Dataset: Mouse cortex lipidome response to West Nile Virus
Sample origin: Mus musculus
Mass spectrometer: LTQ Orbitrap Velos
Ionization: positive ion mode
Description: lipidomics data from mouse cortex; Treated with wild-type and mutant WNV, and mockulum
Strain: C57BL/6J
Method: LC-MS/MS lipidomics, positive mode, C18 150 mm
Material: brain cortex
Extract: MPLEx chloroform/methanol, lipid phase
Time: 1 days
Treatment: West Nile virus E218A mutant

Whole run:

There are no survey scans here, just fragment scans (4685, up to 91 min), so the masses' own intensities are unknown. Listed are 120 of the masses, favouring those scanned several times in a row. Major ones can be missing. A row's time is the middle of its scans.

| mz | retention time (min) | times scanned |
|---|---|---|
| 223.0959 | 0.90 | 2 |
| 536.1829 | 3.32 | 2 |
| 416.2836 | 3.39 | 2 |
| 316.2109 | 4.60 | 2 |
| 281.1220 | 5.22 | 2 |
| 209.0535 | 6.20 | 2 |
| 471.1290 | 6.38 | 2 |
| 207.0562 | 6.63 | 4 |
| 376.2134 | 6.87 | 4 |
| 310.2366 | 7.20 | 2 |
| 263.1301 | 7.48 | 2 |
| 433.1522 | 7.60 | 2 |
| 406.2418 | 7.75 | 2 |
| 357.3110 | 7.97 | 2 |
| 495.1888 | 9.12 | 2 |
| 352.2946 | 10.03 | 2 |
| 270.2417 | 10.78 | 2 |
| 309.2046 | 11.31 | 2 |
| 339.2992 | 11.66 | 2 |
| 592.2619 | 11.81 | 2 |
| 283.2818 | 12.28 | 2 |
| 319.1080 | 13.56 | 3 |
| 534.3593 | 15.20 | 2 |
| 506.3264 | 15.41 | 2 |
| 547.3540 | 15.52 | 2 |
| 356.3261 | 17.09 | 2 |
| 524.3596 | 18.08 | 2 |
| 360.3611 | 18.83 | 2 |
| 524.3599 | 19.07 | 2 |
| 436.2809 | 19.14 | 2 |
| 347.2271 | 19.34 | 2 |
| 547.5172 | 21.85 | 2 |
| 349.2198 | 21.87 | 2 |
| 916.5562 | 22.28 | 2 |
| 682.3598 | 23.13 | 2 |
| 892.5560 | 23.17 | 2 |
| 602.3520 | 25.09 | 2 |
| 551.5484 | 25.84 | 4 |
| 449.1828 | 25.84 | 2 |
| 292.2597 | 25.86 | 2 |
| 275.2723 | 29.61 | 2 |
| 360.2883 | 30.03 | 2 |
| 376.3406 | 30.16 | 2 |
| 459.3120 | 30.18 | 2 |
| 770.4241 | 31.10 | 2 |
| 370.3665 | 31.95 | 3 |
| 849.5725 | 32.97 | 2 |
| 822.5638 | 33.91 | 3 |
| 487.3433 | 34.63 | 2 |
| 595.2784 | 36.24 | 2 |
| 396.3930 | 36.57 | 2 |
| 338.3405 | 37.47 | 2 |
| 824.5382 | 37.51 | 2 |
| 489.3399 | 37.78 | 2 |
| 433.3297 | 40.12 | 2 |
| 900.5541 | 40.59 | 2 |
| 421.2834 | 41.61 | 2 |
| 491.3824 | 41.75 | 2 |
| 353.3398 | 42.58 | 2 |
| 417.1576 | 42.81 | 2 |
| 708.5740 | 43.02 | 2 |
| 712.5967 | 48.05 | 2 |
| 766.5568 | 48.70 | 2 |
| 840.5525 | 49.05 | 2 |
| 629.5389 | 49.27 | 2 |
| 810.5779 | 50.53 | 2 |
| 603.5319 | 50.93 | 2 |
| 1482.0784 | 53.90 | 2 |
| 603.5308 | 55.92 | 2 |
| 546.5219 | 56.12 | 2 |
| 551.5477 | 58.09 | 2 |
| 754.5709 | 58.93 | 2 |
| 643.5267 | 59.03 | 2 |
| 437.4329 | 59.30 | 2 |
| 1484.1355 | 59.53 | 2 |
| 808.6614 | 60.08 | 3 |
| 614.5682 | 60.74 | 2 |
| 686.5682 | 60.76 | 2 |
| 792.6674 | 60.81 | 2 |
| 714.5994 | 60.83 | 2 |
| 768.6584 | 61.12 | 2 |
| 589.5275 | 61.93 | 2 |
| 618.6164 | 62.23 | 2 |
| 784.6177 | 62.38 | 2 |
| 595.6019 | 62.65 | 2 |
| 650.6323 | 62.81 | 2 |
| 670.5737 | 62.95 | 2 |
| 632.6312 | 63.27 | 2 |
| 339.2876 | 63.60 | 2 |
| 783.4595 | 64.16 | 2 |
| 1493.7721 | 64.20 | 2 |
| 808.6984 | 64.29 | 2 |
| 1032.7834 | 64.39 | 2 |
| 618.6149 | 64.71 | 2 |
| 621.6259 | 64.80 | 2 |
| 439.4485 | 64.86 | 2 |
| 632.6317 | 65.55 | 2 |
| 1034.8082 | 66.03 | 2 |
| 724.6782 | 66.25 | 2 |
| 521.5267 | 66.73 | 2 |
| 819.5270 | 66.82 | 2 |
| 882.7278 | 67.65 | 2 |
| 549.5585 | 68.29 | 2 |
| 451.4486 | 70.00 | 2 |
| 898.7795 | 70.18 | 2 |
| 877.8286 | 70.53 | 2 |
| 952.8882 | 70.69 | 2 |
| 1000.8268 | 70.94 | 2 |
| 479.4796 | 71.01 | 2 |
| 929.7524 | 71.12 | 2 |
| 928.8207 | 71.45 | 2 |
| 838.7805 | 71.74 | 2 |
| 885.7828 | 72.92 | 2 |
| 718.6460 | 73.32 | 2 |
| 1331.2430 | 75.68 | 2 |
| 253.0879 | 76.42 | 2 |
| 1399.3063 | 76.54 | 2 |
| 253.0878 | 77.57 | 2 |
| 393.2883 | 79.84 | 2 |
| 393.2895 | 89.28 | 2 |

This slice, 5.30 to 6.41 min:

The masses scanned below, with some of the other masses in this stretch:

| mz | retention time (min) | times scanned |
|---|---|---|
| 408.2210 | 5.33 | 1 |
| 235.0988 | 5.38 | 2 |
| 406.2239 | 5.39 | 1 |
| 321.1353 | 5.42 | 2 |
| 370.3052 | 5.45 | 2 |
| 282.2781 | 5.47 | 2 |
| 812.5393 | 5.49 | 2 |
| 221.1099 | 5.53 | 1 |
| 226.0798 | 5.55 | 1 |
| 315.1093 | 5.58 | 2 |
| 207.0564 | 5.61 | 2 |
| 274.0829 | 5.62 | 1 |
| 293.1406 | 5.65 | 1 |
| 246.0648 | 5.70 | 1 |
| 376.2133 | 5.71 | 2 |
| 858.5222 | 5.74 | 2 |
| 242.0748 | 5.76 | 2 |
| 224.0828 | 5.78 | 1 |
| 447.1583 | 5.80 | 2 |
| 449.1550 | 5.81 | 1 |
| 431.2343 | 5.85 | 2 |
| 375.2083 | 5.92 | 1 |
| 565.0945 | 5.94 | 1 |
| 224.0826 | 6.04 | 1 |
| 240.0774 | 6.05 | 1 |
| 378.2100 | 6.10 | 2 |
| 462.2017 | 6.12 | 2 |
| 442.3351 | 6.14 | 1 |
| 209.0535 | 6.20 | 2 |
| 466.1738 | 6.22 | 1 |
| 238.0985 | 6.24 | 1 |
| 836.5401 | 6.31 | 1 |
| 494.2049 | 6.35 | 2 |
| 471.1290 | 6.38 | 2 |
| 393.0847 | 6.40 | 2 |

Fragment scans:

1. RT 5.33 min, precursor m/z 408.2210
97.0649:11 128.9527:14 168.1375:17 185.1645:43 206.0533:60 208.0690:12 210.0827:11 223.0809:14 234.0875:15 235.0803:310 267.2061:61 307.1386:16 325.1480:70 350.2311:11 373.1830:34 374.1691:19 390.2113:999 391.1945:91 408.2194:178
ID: Best ion formula, uncertain: C22H33ClN3O2+. What was isolated is the M+2 isotope of that ion.

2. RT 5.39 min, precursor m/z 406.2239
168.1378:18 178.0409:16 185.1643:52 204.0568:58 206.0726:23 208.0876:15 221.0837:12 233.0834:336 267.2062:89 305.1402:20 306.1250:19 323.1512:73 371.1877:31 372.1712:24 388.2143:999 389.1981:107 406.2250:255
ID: Ion C22H33ClN3O2+, likely [M+H]+ of C22H32ClN3O2; structure open. Estimated probability 0.81.
Peak assignments:
  185.1643 = C10H21N2O+
  204.0568 = C12H11ClN+
  233.0834 = C13H14ClN2+ (loss of C9H19NO2)
  267.2062 = C15H27N2O2+ (loss of C7H6ClN)
  323.1512 = C17H24ClN2O2+ (loss of C5H9N)
  388.2143 = C22H31ClN3O+ (loss of H2O)
  389.1981 = C22H30ClN2O2+ (loss of NH3)
  406.2250 = C22H33ClN3O2+ precursor

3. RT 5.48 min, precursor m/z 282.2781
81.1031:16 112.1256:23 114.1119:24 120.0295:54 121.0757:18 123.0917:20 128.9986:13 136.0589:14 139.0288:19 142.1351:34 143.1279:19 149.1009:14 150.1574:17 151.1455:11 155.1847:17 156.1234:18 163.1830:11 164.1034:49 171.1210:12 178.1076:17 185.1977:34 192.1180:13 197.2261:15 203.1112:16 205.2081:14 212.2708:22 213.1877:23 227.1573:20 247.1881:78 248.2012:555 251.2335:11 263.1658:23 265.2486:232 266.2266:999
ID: Best ion formula, uncertain: C18H36NO+. Some main peaks are unassigned, so the spectrum may be mixed.

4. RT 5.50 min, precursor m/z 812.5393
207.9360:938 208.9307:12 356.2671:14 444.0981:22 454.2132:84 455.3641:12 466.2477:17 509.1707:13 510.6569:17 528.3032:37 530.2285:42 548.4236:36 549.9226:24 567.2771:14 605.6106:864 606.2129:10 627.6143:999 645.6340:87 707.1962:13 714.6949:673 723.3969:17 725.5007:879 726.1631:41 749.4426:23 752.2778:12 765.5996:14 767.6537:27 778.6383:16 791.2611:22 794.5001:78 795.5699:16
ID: Best ion formula, uncertain: C44H79NO10P+. Some main peaks are unassigned, so the spectrum may be mixed.

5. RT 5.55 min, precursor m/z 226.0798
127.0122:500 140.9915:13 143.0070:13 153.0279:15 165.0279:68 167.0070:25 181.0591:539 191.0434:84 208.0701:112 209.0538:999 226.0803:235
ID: Precursor loses NH3 to 209.0538, H2O to 208.0701, CH3NO to 181.0591.

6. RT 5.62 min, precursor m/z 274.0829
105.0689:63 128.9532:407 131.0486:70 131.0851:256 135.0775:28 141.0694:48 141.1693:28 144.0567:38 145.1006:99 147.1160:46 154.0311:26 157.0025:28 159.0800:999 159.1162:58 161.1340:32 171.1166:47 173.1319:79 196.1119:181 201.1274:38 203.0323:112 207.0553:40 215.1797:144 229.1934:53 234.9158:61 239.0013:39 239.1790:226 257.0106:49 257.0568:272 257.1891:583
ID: Precursor loses NH3 to 257.0568. Fragments with one fitting formula: 131.0851 C10H11+.

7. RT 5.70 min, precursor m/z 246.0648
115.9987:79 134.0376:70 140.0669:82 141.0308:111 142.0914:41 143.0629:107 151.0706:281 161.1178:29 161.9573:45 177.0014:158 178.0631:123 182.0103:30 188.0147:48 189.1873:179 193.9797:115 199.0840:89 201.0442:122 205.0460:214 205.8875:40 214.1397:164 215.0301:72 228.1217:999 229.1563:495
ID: Best ion formula, uncertain: C12H14ClNNaO+. This ion alone may not settle the call. Some main peaks are unassigned, so the spectrum may be mixed.

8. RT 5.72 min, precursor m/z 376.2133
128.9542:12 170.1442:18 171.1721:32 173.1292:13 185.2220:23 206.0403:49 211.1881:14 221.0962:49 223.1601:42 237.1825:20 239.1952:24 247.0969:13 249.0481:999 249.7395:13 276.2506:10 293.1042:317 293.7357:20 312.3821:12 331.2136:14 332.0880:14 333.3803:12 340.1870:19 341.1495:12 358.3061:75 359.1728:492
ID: Best ion formula, uncertain: C21H31ClN3O+. This scan alone may not settle the call. Some main peaks are unassigned, so the spectrum may be mixed.

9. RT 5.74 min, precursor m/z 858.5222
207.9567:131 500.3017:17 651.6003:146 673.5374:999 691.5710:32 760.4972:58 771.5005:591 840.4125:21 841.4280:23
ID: Ion C46H78NNaO10P+, likely [M+Na]+ of C46H78NO10P; structure open. This scan alone may not settle the call. Estimated probability 0.77.

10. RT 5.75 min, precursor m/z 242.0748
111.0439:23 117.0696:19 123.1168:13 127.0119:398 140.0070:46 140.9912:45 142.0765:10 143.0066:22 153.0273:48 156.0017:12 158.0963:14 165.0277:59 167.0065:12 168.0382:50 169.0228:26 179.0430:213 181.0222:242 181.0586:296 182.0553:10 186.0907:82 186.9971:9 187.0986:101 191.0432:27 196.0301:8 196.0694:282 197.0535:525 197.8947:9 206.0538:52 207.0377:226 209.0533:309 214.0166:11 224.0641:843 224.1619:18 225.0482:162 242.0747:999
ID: Precursor loses H2O to 224.0641, H2O + NH3 to 207.0377, CH3NO to 197.0535, CH2O2 to 196.0694.

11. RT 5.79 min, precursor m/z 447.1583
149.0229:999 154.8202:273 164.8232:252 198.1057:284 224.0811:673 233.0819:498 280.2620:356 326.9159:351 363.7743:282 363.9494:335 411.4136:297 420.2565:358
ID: Best ion formula, uncertain: C24H29Cl2N2O2+. This ion alone may not settle the call.

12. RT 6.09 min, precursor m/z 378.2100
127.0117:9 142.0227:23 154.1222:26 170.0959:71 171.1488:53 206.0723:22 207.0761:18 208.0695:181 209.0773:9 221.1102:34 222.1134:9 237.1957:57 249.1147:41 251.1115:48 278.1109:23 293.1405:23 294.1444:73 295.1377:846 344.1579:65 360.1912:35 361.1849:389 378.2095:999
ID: Precursor loses NH3 to 361.1849. Fragments with one fitting formula: 171.1488 C9H19N2O+, 170.0959 C12H12N+. Ranked ion formulas (unconfirmed): C16H29N5NaO4+, score 0.16.

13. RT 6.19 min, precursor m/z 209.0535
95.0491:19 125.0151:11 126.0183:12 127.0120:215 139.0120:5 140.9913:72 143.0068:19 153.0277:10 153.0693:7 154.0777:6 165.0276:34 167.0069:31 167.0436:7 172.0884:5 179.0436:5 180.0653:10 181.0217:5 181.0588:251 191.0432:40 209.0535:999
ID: The ion is best explained as C9H12ClF2O+.
Peak assignments:
  95.0491 = C6H7O+ (loss of C3H5ClF2)
  127.0120 = C4H6ClF2+ (loss of C5H6O)
  140.9913 = C4H4ClF2O+ (loss of C5H8)
  143.0068 = C4H6ClF2O+ (loss of C5H6)
  153.0277 = C6H8ClF2+ (loss of C3H4O)
  165.0276 = C7H8ClF2+ (loss of C2H4O)
  167.0069 = C6H6ClF2O+ (loss of C3H6)
  181.0588 = C8H12ClF2+ (loss of CO)
  191.0432 = C9H10ClF2+ (loss of H2O)
  209.0535 = C9H12ClF2O+ precursor

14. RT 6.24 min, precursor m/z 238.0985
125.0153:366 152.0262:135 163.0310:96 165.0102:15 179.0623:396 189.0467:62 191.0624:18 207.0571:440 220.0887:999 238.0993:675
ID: Ketamine, C13H16ClNO, [M+H]+, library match (level 2). SMILES CNC1(c2ccccc2Cl)CCCCC1=O.
Peak assignments:
  125.0153 = C7H6Cl+ chlorobenzyl
  152.0262 = C8H7ClN+ (loss of C5H10O)
  163.0310 = C10H8Cl+ (loss of C3H9NO)
  179.0623 = C11H12Cl+ (loss of C2H5NO)
  189.0467 = C12H10Cl+
  207.0571 = C12H12ClO+ (loss of CH5N)
  220.0887 = C13H15ClN+ (loss of H2O)
  238.0993 = C13H17ClNO+ precursor

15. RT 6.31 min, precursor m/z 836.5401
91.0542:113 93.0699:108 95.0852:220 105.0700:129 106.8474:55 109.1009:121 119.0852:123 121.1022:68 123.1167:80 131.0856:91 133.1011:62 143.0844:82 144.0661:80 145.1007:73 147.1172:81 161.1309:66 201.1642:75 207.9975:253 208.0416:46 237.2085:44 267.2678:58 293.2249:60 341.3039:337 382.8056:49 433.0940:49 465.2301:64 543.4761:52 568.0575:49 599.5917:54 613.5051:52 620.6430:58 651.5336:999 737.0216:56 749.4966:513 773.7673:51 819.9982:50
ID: Level 3: PS 40:6 | C46H78NO10P | [M+H]+.
Peak assignments:
  91.0542 = C7H7+
  93.0699 = C7H9+
  95.0852 = C7H11+
  105.0700 = C8H9+
  109.1009 = C8H13+
  119.0852 = C9H11+
  123.1167 = C9H15+
  131.0856 = C10H11+
  133.1011 = C10H13+
  143.0844 = C11H11+
  144.0661 = C6H10NO3+
  145.1007 = C11H13+
  147.1172 = C11H15+
  201.1642 = C15H21+
  267.2678 = C18H35O+
  293.2249 = C22H29+
  341.3039 = C21H41O3+
  543.4761 = C36H63O3+

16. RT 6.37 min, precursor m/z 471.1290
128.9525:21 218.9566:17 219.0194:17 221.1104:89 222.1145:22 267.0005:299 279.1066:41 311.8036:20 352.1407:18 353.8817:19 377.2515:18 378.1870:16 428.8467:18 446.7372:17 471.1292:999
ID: Reads as siloxane background ion. Estimated probability 0.95.

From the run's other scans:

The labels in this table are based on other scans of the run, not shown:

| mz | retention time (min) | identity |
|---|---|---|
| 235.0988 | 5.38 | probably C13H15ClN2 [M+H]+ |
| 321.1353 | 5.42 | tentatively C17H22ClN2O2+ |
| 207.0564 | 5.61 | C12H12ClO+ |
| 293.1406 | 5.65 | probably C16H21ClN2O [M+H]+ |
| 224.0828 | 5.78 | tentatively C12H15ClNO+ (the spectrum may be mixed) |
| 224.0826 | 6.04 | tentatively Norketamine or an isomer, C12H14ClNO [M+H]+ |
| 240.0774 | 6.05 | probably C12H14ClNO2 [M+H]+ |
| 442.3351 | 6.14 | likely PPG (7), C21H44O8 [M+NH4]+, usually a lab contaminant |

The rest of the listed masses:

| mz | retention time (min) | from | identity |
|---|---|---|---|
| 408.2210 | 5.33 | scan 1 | perhaps an isotope peak of C22H33ClN3O2+ |
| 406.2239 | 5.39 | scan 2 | probably C22H32ClN3O2 [M+H]+ |
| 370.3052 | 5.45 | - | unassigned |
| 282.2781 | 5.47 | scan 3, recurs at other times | tentatively C18H36NO+ (the spectrum may be mixed) (perhaps background, or a peak's tail) |
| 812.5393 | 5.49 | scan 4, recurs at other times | tentatively C44H79NO10P+ (the spectrum may be mixed) (perhaps background, or a peak's tail) |
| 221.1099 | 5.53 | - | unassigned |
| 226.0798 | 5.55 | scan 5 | unassigned |
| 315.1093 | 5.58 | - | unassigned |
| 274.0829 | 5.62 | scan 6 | unassigned |
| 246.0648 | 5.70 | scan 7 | tentatively C12H14ClNNaO+ (the spectrum may be mixed) |
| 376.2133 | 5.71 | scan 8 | tentatively C21H31ClN3O+ (the spectrum may be mixed) |
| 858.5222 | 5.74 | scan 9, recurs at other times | probably C46H78NO10P [M+Na]+ (perhaps background, or a peak's tail) |
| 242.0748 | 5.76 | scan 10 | unassigned |
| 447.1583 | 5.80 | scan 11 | tentatively C24H29Cl2N2O2+ |
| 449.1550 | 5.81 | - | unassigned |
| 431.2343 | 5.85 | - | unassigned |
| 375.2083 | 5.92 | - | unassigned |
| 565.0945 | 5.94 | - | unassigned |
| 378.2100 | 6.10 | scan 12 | unassigned |
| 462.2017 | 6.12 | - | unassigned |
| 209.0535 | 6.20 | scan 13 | C9H12ClF2O+ |
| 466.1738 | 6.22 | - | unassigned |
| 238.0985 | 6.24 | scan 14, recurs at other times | putatively Ketamine, C13H16ClNO [M+H]+ (perhaps background, or a peak's tail) |
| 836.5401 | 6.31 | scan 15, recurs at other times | PS 40:6, C46H78NO10P [M+H]+ (perhaps background, or a peak's tail) |
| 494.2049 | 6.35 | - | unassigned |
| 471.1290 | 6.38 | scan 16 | probably a siloxane background ion |
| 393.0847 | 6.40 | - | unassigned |